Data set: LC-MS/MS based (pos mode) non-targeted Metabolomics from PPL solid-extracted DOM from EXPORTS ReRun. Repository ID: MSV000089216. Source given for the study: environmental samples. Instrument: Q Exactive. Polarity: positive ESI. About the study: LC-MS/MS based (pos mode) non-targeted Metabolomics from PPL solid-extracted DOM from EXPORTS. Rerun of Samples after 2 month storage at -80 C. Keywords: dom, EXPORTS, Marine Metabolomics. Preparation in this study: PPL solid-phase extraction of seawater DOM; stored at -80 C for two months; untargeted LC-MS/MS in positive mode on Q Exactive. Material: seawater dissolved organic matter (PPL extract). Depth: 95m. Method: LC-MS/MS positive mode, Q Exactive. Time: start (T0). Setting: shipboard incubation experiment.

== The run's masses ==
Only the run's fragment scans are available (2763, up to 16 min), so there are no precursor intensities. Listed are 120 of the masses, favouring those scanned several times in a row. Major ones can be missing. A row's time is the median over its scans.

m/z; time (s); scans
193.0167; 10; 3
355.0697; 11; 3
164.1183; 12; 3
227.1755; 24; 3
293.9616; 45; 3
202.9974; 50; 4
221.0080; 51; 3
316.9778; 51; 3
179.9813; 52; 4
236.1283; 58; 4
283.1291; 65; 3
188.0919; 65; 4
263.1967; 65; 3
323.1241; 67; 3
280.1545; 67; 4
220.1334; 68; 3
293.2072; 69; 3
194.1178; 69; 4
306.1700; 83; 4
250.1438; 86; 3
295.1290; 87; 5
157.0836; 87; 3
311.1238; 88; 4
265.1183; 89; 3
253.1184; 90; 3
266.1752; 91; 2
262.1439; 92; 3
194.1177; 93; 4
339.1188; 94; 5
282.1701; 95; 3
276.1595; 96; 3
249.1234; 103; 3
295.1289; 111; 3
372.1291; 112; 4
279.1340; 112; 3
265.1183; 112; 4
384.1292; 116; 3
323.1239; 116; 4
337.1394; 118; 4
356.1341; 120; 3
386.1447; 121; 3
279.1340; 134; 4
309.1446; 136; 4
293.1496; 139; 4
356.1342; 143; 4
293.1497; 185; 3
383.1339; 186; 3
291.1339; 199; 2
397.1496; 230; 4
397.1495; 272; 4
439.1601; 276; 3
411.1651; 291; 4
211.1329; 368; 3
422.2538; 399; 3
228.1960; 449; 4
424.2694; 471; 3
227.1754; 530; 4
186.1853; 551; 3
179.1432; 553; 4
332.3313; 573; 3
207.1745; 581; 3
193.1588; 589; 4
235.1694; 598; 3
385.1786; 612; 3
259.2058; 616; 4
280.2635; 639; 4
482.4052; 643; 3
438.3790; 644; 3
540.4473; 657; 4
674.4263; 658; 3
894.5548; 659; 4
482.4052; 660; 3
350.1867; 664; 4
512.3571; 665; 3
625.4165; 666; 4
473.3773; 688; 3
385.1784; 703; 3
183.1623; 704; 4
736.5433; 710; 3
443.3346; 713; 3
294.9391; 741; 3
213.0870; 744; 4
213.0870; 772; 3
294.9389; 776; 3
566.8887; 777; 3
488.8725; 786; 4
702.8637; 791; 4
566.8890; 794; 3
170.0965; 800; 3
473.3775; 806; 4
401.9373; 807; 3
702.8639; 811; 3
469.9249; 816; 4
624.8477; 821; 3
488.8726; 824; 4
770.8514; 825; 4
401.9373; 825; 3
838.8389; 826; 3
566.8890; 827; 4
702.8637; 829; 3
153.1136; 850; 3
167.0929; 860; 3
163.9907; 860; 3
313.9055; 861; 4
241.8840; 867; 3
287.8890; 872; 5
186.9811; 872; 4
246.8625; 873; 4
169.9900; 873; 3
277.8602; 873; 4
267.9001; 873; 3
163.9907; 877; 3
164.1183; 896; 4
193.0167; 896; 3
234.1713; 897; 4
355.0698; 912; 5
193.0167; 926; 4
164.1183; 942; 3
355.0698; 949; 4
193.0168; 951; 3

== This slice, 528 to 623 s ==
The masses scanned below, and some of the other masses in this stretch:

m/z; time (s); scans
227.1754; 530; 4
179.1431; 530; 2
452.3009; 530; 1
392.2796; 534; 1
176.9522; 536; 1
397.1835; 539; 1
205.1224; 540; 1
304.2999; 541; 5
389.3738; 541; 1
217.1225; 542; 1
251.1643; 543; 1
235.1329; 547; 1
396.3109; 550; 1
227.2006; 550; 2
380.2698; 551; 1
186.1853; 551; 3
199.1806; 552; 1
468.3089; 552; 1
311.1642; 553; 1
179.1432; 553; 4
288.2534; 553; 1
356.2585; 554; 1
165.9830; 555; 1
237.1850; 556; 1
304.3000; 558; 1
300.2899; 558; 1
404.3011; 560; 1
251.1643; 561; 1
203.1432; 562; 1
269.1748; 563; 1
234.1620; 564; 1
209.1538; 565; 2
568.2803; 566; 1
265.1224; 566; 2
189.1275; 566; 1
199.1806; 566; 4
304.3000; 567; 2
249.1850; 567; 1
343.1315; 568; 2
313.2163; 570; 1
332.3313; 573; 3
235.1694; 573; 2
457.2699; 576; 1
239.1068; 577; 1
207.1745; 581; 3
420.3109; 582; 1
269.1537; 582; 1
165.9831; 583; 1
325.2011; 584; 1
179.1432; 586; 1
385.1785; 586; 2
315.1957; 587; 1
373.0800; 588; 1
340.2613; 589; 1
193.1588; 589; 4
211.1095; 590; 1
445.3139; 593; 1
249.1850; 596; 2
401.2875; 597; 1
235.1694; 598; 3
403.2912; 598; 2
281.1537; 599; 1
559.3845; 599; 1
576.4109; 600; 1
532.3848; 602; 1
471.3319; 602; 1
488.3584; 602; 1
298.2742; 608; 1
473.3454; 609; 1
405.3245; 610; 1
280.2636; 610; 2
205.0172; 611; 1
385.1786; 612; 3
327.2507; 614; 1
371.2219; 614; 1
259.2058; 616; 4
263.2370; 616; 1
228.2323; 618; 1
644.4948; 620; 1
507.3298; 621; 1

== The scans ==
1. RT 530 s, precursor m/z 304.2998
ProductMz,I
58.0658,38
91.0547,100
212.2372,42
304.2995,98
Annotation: Benzododecinium, CCCCCCCCCCCC[N+](C)(C)Cc1ccccc1 or a close isomer (C21H38N, [M]+). Likely class: Benzene and substituted derivatives.
Annotated peaks: m/z 58.0658 C3H8N+ | m/z 91.0547 C7H7+ | m/z 212.2372 C14H30N+ loss of C7H8 | m/z 304.2995 C21H38N+ (precursor)

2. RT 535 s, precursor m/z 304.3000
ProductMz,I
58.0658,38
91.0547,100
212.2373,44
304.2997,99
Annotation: Benzododecinium, CCCCCCCCCCCC[N+](C)(C)Cc1ccccc1 or a close isomer (C21H38N, [M]+). Likely class: Benzene and substituted derivatives.
Annotated peaks: m/z 58.0658 C3H8N+ | m/z 91.0547 C7H7+ | m/z 212.2373 C14H30N+ loss of C7H8 | m/z 304.2997 C21H38N+ (precursor)

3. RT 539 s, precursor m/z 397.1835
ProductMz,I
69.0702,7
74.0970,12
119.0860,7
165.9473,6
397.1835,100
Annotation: Ion formula C18H30NaO8+; adduct and structure open. Another ion of the same compound would help confirm this.

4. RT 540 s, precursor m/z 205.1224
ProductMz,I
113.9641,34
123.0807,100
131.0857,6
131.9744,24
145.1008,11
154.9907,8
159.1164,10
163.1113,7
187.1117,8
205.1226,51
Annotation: Ion formula C13H17O2+; adduct and structure open.
Annotated peaks: m/z 123.0807 C8H11O+ loss of C5H6O | m/z 131.0857 C10H11+ loss of C3H6O2 | m/z 145.1008 C11H13+ loss of C2H4O2 | m/z 159.1164 C12H15+ loss of CH2O2 | m/z 163.1113 C11H15O+ loss of C2H2O | m/z 187.1117 C13H15O+ loss of H2O | m/z 205.1226 C13H17O2+ (precursor)

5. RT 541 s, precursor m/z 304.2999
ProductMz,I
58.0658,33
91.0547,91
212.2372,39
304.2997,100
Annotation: Benzododecinium, CCCCCCCCCCCC[N+](C)(C)Cc1ccccc1 or a close isomer (C21H38N, [M]+). Likely class: Benzene and substituted derivatives.
Annotated peaks: m/z 58.0658 C3H8N+ | m/z 91.0547 C7H7+ | m/z 212.2372 C14H30N+ loss of C7H8 | m/z 304.2997 C21H38N+ (precursor)

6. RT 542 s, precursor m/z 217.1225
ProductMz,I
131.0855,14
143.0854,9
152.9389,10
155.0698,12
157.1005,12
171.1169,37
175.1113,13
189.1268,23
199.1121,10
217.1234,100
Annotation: Ion formula C14H17O2+; adduct and structure open.
Annotated peaks: m/z 131.0855 C10H11+ loss of C4H6O2 | m/z 143.0854 C11H11+ loss of C3H6O2 | m/z 171.1169 C13H15+ loss of CH2O2 | m/z 175.1113 C12H15O+ loss of C2H2O | m/z 199.1121 C14H15O+ loss of H2O | m/z 217.1234 C14H17O2+ (precursor)

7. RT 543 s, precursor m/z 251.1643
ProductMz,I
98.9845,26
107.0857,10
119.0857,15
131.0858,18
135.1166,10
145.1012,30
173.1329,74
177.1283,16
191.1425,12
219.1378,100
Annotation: Likely formula C15H22O3 ([M+H]+, ion C15H23O3+).
Annotated peaks: m/z 107.0857 C8H11+ | m/z 119.0857 C9H11+ | m/z 131.0858 C10H11+ | m/z 135.1166 C10H15+ | m/z 145.1012 C11H13+ | m/z 173.1329 C13H17+ loss of C2H6O3 | m/z 177.1283 C12H17O+ loss of C3H6O2 | m/z 191.1425 C13H19O+ loss of C2H4O2 | m/z 219.1378 C14H19O2+ loss of CH4O

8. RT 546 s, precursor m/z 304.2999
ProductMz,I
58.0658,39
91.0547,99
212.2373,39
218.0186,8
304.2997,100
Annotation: Benzododecinium, CCCCCCCCCCCC[N+](C)(C)Cc1ccccc1 or a close isomer (C21H38N, [M]+). Likely class: Benzene and substituted derivatives.
Annotated peaks: m/z 58.0658 C3H8N+ | m/z 91.0547 C7H7+ | m/z 212.2373 C14H30N+ loss of C7H8 | m/z 304.2997 C21H38N+ (precursor)

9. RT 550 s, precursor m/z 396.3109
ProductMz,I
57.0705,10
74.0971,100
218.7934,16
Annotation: Ion formula C23H42NO4+; adduct and structure open.
Annotated peaks: m/z 57.0705 C4H9+ | m/z 74.0971 C4H12N+

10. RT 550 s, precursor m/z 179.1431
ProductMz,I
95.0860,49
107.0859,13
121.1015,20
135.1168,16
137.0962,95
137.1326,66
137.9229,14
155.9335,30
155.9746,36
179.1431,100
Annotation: Ion formula C12H19O+; adduct and structure open.
Annotated peaks: m/z 95.0860 C7H11+ loss of C5H8O | m/z 107.0859 C8H11+ loss of C4H8O | m/z 121.1015 C9H13+ loss of C3H6O | m/z 135.1168 C10H15+ loss of C2H4O | m/z 137.0962 C9H13O+ loss of C3H6 | m/z 137.1326 C10H17+ loss of C2H2O | m/z 179.1431 C12H19O+ (precursor)

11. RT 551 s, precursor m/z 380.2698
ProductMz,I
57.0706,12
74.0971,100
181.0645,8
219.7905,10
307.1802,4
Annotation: Formula candidates: C24H34N3O+, score 0.24. Low-mass fragments fit 74.0971 C4H12N+.

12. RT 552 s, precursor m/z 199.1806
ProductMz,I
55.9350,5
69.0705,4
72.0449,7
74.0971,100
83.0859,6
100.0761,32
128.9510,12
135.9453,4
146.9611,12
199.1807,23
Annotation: Likely formula C11H22N2O ([M+H]+, ion C11H23N2O+). Likely class: Organic carbonic acids and derivatives.
Annotated peaks: m/z 69.0705 C5H9+ | m/z 72.0449 C3H6NO+ | m/z 74.0971 C4H12N+ | m/z 83.0859 C6H11+ | m/z 100.0761 C5H10NO+ loss of C6H13N | m/z 199.1807 C11H23N2O+ (precursor)
Candidates for C11H22N2O [M+H]+, with the chance of each: 3-cyclohexyl-1,1-diethylurea, CCN(CC)C(=O)NC1CCCCC1: 45% | something else: 55%

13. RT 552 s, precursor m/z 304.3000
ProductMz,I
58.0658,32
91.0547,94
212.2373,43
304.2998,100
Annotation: Benzododecinium, CCCCCCCCCCCC[N+](C)(C)Cc1ccccc1 or a close isomer (C21H38N, [M]+). Likely class: Benzene and substituted derivatives.
Annotated peaks: m/z 58.0658 C3H8N+ | m/z 91.0547 C7H7+ | m/z 212.2373 C14H30N+ loss of C7H8 | m/z 304.2998 C21H38N+ (precursor)

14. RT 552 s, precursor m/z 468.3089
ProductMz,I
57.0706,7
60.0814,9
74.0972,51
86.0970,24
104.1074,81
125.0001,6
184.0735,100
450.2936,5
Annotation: lysophosphatidylcholine; LPC 14:0; C22H46NO7P; [M+H]+.
Annotated peaks: m/z 57.0706 C4H9+ | m/z 60.0814 C3H10N+ | m/z 74.0972 C4H12N+ | m/z 86.0970 C5H12N+ | m/z 104.1074 C5H14NO+ | m/z 125.0001 C2H6O4P+ | m/z 184.0735 C5H15NO4P+

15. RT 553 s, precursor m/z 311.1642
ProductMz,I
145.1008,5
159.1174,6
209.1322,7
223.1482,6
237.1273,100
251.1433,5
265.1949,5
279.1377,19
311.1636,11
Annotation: Ion formula C20H23O3+; adduct and structure open.
Annotated peaks: m/z 145.1008 C11H13+ | m/z 159.1174 C12H15+ | m/z 209.1322 C16H17+ | m/z 223.1482 C17H19+ loss of C3H4O3 | m/z 237.1273 C17H17O+ loss of C3H6O2 | m/z 251.1433 C18H19O+ loss of C2H4O2 | m/z 279.1377 C19H19O2+ loss of CH4O | m/z 311.1636 C20H23O3+ (precursor)

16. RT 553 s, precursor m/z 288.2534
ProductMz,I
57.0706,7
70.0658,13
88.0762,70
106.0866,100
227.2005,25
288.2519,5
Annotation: Level 2: Lauryl diethanolamide | C16H33NO3 | [M+H]+ | C(O)CN(CCO)C(=O)CCCCCCCCCCC Branching and double-bond position are not determined by this spectrum. Compound class: Fatty Acyls.
Annotated peaks: m/z 57.0706 C4H9+ | m/z 70.0658 C4H8N+ | m/z 88.0762 C4H10NO+ | m/z 106.0866 C4H12NO2+ | m/z 227.2005 C14H27O2+ loss of C2H7NO | m/z 288.2519 C16H34NO3+ (precursor)

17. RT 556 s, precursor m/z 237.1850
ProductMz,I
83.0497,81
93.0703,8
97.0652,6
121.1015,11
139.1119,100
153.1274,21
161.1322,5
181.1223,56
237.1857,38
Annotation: Ion formula C15H25O2+; adduct and structure open. Likely class: Prenol lipids.
Annotated peaks: m/z 83.0497 C5H7O+ | m/z 93.0703 C7H9+ | m/z 97.0652 C6H9O+ | m/z 121.1015 C9H13+ | m/z 139.1119 C9H15O+ loss of C6H10O | m/z 153.1274 C10H17O+ loss of C5H8O | m/z 161.1322 C12H17+ loss of C3H8O2 | m/z 181.1223 C11H17O2+ loss of C4H8 | m/z 237.1857 C15H25O2+ (precursor)

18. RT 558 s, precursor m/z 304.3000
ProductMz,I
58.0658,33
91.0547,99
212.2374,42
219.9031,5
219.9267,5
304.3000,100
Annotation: Benzododecinium, CCCCCCCCCCCC[N+](C)(C)Cc1ccccc1 or a close isomer (C21H38N, [M]+). Likely class: Benzene and substituted derivatives.
Annotated peaks: m/z 58.0658 C3H8N+ | m/z 91.0547 C7H7+ | m/z 212.2374 C14H30N+ loss of C7H8 | m/z 304.3000 C21H38N+ (precursor)

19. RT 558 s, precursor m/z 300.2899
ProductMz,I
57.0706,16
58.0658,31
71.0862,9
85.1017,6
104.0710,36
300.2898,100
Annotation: Ion formula C18H38NO2+; adduct and structure open.
Annotated peaks: m/z 57.0706 C4H9+ | m/z 58.0658 C3H8N+ | m/z 71.0862 C5H11+ | m/z 85.1017 C6H13+ | m/z 104.0710 C4H10NO2+ | m/z 300.2898 C18H38NO2+ (precursor)
Candidates, with the chance of each: laurcetium, CCCCCCCCCCCC[N+](C)(C)CC(=O)OCC as [M]+: 6% | carboxymethyl-dimethyl-tetradecylazanium, CCCCCCCCCCCCCC[N+](C)(C)CC(=O)O as [M+H]+: 4% | something else: 90%

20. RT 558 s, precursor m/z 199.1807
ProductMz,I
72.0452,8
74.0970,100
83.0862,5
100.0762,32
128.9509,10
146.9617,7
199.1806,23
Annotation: Likely formula C11H22N2O ([M+H]+, ion C11H23N2O+). Likely class: Organic carbonic acids and derivatives.
Annotated peaks: m/z 72.0452 C3H6NO+ | m/z 74.0970 C4H12N+ | m/z 83.0862 C6H11+ | m/z 100.0762 C5H10NO+ loss of C6H13N | m/z 199.1806 C11H23N2O+ (precursor)
Candidates for C11H22N2O [M+H]+, with the chance of each: 3-cyclohexyl-1,1-diethylurea, CCN(CC)C(=O)NC1CCCCC1: 45% | something else: 55%

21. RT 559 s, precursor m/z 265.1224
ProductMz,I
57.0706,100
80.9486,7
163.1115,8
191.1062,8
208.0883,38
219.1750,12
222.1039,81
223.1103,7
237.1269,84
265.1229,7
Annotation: Ion formula C18H17O2+; adduct and structure open.
Annotated peaks: m/z 57.0706 C4H9+ | m/z 208.0883 C15H12O+• | m/z 222.1039 C16H14O+• | m/z 265.1229 C18H17O2+ (precursor)

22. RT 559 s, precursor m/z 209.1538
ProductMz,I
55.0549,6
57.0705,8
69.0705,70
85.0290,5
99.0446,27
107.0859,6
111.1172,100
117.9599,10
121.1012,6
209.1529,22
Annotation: Ion formula C13H21O2+; adduct and structure open.
Annotated peaks: m/z 55.0549 C4H7+ | m/z 57.0705 C4H9+ | m/z 69.0705 C5H9+ | m/z 85.0290 C4H5O2+ | m/z 99.0446 C5H7O2+ | m/z 107.0859 C8H11+ | m/z 111.1172 C8H15+ loss of C5H6O2 | m/z 121.1012 C9H13+ loss of C4H8O2 | m/z 209.1529 C13H21O2+ (precursor)

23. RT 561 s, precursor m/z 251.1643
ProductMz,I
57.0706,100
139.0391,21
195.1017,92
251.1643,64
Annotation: [M+H]+ of 3,5-Di-Tert-Butyl-4-Hydroxybenzoic Acid (C15H22O3); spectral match. CC(C)(C)c1cc(C(=O)O)cc(C(C)(C)C)c1O. Compound class: Benzenoids / Benzene and substituted derivatives.
Annotated peaks: m/z 57.0706 C4H9+ (piece *C(C)(C)C) | m/z 139.0391 C7H7O3+ | m/z 195.1017 C11H15O3+ (piece *c1cc(C(=O)O)cc(C(C)(C)C)c1O) | m/z 251.1643 C15H23O3+ (precursor)

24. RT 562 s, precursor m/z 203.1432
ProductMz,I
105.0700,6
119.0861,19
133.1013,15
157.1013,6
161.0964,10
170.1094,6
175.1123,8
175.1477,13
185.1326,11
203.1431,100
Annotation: Ion formula C14H19O+; adduct and structure open.
Annotated peaks: m/z 105.0700 C8H9+ loss of C6H10O | m/z 119.0861 C9H11+ loss of C5H8O | m/z 133.1013 C10H13+ loss of C4H6O | m/z 157.1013 C12H13+ loss of C2H6O | m/z 161.0964 C11H13O+ loss of C3H6 | m/z 170.1094 C13H14+• | m/z 175.1123 C12H15O+ loss of C2H4 | m/z 175.1477 C13H19+ loss of CO | m/z 185.1326 C14H17+ loss of H2O | m/z 203.1431 C14H19O+ (precursor)

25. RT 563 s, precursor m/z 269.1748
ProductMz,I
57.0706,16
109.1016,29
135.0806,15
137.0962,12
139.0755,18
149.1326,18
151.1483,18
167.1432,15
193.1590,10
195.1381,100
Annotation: Likely formula C15H24O4 ([M+H]+, ion C15H25O4+).
Annotated peaks: m/z 57.0706 C4H9+ | m/z 109.1016 C8H13+ | m/z 135.0806 C9H11O+ | m/z 137.0962 C9H13O+ | m/z 139.0755 C8H11O2+ | m/z 149.1326 C11H17+ | m/z 151.1483 C11H19+ | m/z 167.1432 C11H19O+ | m/z 193.1590 C13H21O+ loss of C2H4O3 | m/z 195.1381 C12H19O2+ loss of C3H6O2

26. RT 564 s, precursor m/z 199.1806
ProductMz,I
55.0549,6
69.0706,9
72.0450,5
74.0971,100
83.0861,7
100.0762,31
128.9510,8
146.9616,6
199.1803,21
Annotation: Likely formula C11H22N2O ([M+H]+, ion C11H23N2O+). Likely class: Organic carbonic acids and derivatives.
Annotated peaks: m/z 55.0549 C4H7+ | m/z 69.0706 C5H9+ | m/z 72.0450 C3H6NO+ | m/z 74.0971 C4H12N+ | m/z 83.0861 C6H11+ | m/z 100.0762 C5H10NO+ loss of C6H13N | m/z 199.1803 C11H23N2O+ (precursor)
Candidates for C11H22N2O [M+H]+, with the chance of each: 3-cyclohexyl-1,1-diethylurea, CCN(CC)C(=O)NC1CCCCC1: 20% | something else: 80%

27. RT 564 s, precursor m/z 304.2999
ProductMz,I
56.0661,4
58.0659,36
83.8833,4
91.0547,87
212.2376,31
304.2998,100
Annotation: Benzododecinium, CCCCCCCCCCCC[N+](C)(C)Cc1ccccc1 or a close isomer (C21H38N, [M]+). Likely class: Benzene and substituted derivatives.
Annotated peaks: m/z 58.0659 C3H8N+ | m/z 91.0547 C7H7+ | m/z 212.2376 C14H30N+ loss of C7H8 | m/z 304.2998 C21H38N+ (precursor)

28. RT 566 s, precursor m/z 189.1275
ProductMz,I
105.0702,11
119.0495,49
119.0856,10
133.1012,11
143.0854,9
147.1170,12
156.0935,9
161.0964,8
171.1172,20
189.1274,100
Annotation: Ion formula C13H17O+; adduct and structure open.
Annotated peaks: m/z 105.0702 C8H9+ loss of C5H8O | m/z 119.0495 C8H7O+ loss of C5H10 | m/z 119.0856 C9H11+ loss of C4H6O | m/z 133.1012 C10H13+ loss of C3H4O | m/z 143.0854 C11H11+ loss of C2H6O | m/z 147.1170 C11H15+ loss of C2H2O | m/z 156.0935 C12H12+• | m/z 161.0964 C11H13O+ loss of C2H4 | m/z 171.1172 C13H15+ loss of H2O | m/z 189.1274 C13H17O+ (precursor)

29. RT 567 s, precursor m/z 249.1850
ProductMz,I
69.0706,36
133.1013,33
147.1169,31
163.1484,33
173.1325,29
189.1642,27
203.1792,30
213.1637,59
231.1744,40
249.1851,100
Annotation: Ion formula C16H25O2+; adduct and structure open.
Annotated peaks: m/z 69.0706 C5H9+ | m/z 133.1013 C10H13+ | m/z 147.1169 C11H15+ | m/z 163.1484 C12H19+ loss of C4H6O2 | m/z 173.1325 C13H17+ loss of C3H8O2 | m/z 189.1642 C14H21+ loss of C2H4O2 | m/z 203.1792 C15H23+ loss of CH2O2 | m/z 213.1637 C16H21+ loss of 2 H2O | m/z 231.1744 C16H23O+ loss of H2O | m/z 249.1851 C16H25O2+ (precursor)

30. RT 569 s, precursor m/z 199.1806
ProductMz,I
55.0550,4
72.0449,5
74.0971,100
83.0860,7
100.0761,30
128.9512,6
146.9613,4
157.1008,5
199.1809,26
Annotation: Likely formula C11H22N2O ([M+H]+, ion C11H23N2O+). Likely class: Organic carbonic acids and derivatives.
Annotated peaks: m/z 55.0550 C4H7+ | m/z 72.0449 C3H6NO+ | m/z 74.0971 C4H12N+ | m/z 83.0860 C6H11+ | m/z 100.0761 C5H10NO+ loss of C6H13N | m/z 199.1809 C11H23N2O+ (precursor)
Candidates for C11H22N2O [M+H]+, with the chance of each: 3-cyclohexyl-1,1-diethylurea, CCN(CC)C(=O)NC1CCCCC1: 20% | something else: 80%

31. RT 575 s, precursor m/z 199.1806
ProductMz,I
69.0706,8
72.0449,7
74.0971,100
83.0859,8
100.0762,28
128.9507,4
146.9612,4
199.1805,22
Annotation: Likely formula C11H22N2O ([M+H]+, ion C11H23N2O+). Likely class: Organic carbonic acids and derivatives.
Annotated peaks: m/z 69.0706 C5H9+ | m/z 72.0449 C3H6NO+ | m/z 74.0971 C4H12N+ | m/z 83.0859 C6H11+ | m/z 100.0762 C5H10NO+ loss of C6H13N | m/z 199.1805 C11H23N2O+ (precursor)
Candidates for C11H22N2O [M+H]+, with the chance of each: 3-cyclohexyl-1,1-diethylurea, CCN(CC)C(=O)NC1CCCCC1: 20% | something else: 80%

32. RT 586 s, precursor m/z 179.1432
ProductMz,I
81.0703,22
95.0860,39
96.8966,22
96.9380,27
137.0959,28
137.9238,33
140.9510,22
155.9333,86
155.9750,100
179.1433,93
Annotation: Ion formula C12H19O+; adduct and structure open. Another ion of the same compound would help confirm this.

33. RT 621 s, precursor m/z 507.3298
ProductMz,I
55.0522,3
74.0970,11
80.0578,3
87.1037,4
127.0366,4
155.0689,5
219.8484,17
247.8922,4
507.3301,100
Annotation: Ion formula C27H48NaO7+; adduct and structure open. Another ion of the same compound would help confirm this.

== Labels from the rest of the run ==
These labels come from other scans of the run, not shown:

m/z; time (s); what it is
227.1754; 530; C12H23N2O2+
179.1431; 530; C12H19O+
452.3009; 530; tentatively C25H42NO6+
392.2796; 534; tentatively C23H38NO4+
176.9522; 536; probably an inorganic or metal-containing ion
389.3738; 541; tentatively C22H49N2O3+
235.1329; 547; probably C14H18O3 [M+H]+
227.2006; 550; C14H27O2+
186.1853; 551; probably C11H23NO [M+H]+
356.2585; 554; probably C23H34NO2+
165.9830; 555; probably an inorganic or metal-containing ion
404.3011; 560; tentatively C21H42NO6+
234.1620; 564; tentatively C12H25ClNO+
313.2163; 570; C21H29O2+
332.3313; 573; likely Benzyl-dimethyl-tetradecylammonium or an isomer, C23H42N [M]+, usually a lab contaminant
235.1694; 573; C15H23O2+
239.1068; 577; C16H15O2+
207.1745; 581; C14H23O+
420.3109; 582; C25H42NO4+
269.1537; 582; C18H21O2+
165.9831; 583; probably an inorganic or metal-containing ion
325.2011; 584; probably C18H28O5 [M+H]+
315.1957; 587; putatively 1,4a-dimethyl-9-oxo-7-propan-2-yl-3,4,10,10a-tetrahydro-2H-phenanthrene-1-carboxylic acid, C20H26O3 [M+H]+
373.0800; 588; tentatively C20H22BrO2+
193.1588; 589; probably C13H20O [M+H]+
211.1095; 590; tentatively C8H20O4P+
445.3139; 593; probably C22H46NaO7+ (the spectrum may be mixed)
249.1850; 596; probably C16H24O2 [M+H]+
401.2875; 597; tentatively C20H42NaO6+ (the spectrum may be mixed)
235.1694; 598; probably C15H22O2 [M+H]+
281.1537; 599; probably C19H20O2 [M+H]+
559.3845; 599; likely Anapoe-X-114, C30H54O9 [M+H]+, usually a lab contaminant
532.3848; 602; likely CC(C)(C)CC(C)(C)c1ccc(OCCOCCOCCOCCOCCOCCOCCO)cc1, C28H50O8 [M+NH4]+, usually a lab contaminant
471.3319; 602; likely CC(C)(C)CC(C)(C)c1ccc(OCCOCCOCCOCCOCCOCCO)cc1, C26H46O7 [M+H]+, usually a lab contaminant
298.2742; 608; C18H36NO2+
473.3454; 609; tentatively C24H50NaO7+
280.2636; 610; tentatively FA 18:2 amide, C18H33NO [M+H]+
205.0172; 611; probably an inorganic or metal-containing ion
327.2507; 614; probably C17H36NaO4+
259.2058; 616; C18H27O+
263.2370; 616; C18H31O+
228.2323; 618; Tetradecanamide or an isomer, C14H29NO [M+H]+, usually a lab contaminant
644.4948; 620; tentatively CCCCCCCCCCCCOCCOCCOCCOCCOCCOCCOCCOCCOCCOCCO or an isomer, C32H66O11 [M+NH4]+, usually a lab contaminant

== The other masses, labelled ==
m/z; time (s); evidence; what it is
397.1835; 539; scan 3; probably C18H30NaO8+
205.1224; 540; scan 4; C13H17O2+
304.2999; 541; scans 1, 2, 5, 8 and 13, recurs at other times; Benzododecinium or an isomer, C21H38N [M]+, usually a lab contaminant (perhaps background, or a peak's tail)
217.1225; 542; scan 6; C14H17O2+
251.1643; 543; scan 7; probably C15H22O3 [M+H]+
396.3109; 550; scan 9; C23H42NO4+
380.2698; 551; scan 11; not assigned
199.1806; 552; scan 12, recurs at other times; probably C11H22N2O [M+H]+ (perhaps background, or a peak's tail)
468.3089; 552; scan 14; LPC 14:0, C22H46NO7P [M+H]+
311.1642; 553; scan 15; C20H23O3+
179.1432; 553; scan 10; C12H19O+
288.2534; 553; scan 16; putatively Lauryl diethanolamide or an isomer, C16H33NO3 [M+H]+, usually a lab contaminant
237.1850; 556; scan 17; C15H25O2+
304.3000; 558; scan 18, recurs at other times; Benzododecinium or an isomer, C21H38N [M]+, usually a lab contaminant (perhaps background, or a peak's tail)
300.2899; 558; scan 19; C18H38NO2+
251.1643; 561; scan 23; putatively 3,5-Di-Tert-Butyl-4-Hydroxybenzoic Acid, C15H22O3 [M+H]+, usually a lab contaminant
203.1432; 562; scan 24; C14H19O+
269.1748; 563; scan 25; probably C15H24O4 [M+H]+
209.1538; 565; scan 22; C13H21O2+
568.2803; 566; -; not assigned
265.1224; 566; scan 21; C18H17O2+
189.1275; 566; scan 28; C13H17O+
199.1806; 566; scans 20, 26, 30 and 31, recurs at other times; probably C11H22N2O [M+H]+ (perhaps background, or a peak's tail)
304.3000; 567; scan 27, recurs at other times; Benzododecinium or an isomer, C21H38N [M]+, usually a lab contaminant (perhaps background, or a peak's tail)
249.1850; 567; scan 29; C16H25O2+
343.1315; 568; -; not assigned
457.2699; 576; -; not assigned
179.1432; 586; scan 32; probably C12H19O+
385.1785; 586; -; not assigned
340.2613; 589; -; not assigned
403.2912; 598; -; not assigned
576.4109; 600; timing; probably [M+NH4]+ of the molecule that gives 559.3845 (likely Anapoe-X-114), usually a lab contaminant
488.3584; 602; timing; probably [M+NH4]+ of the molecule that gives 471.3319 (C26H46O7), usually a lab contaminant
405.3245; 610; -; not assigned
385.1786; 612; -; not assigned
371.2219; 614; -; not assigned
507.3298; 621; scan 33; probably C27H48NaO7+

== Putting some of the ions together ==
- At 599 s, 2 masses probably come from one molecule, likely Anapoe-X-114 (C30H54O9), usually a lab contaminant: 559.3845 [M+H]+ and 576.4109 [M+NH4]+.
- At 602 s, 2 masses probably come from one molecule, likely CC(C)(C)CC(C)(C)c1ccc(OCCOCCOCCOCCOCCOCCO)cc1 (C26H46O7), usually a lab contaminant: 471.3319 [M+H]+ and 488.3584 [M+NH4]+.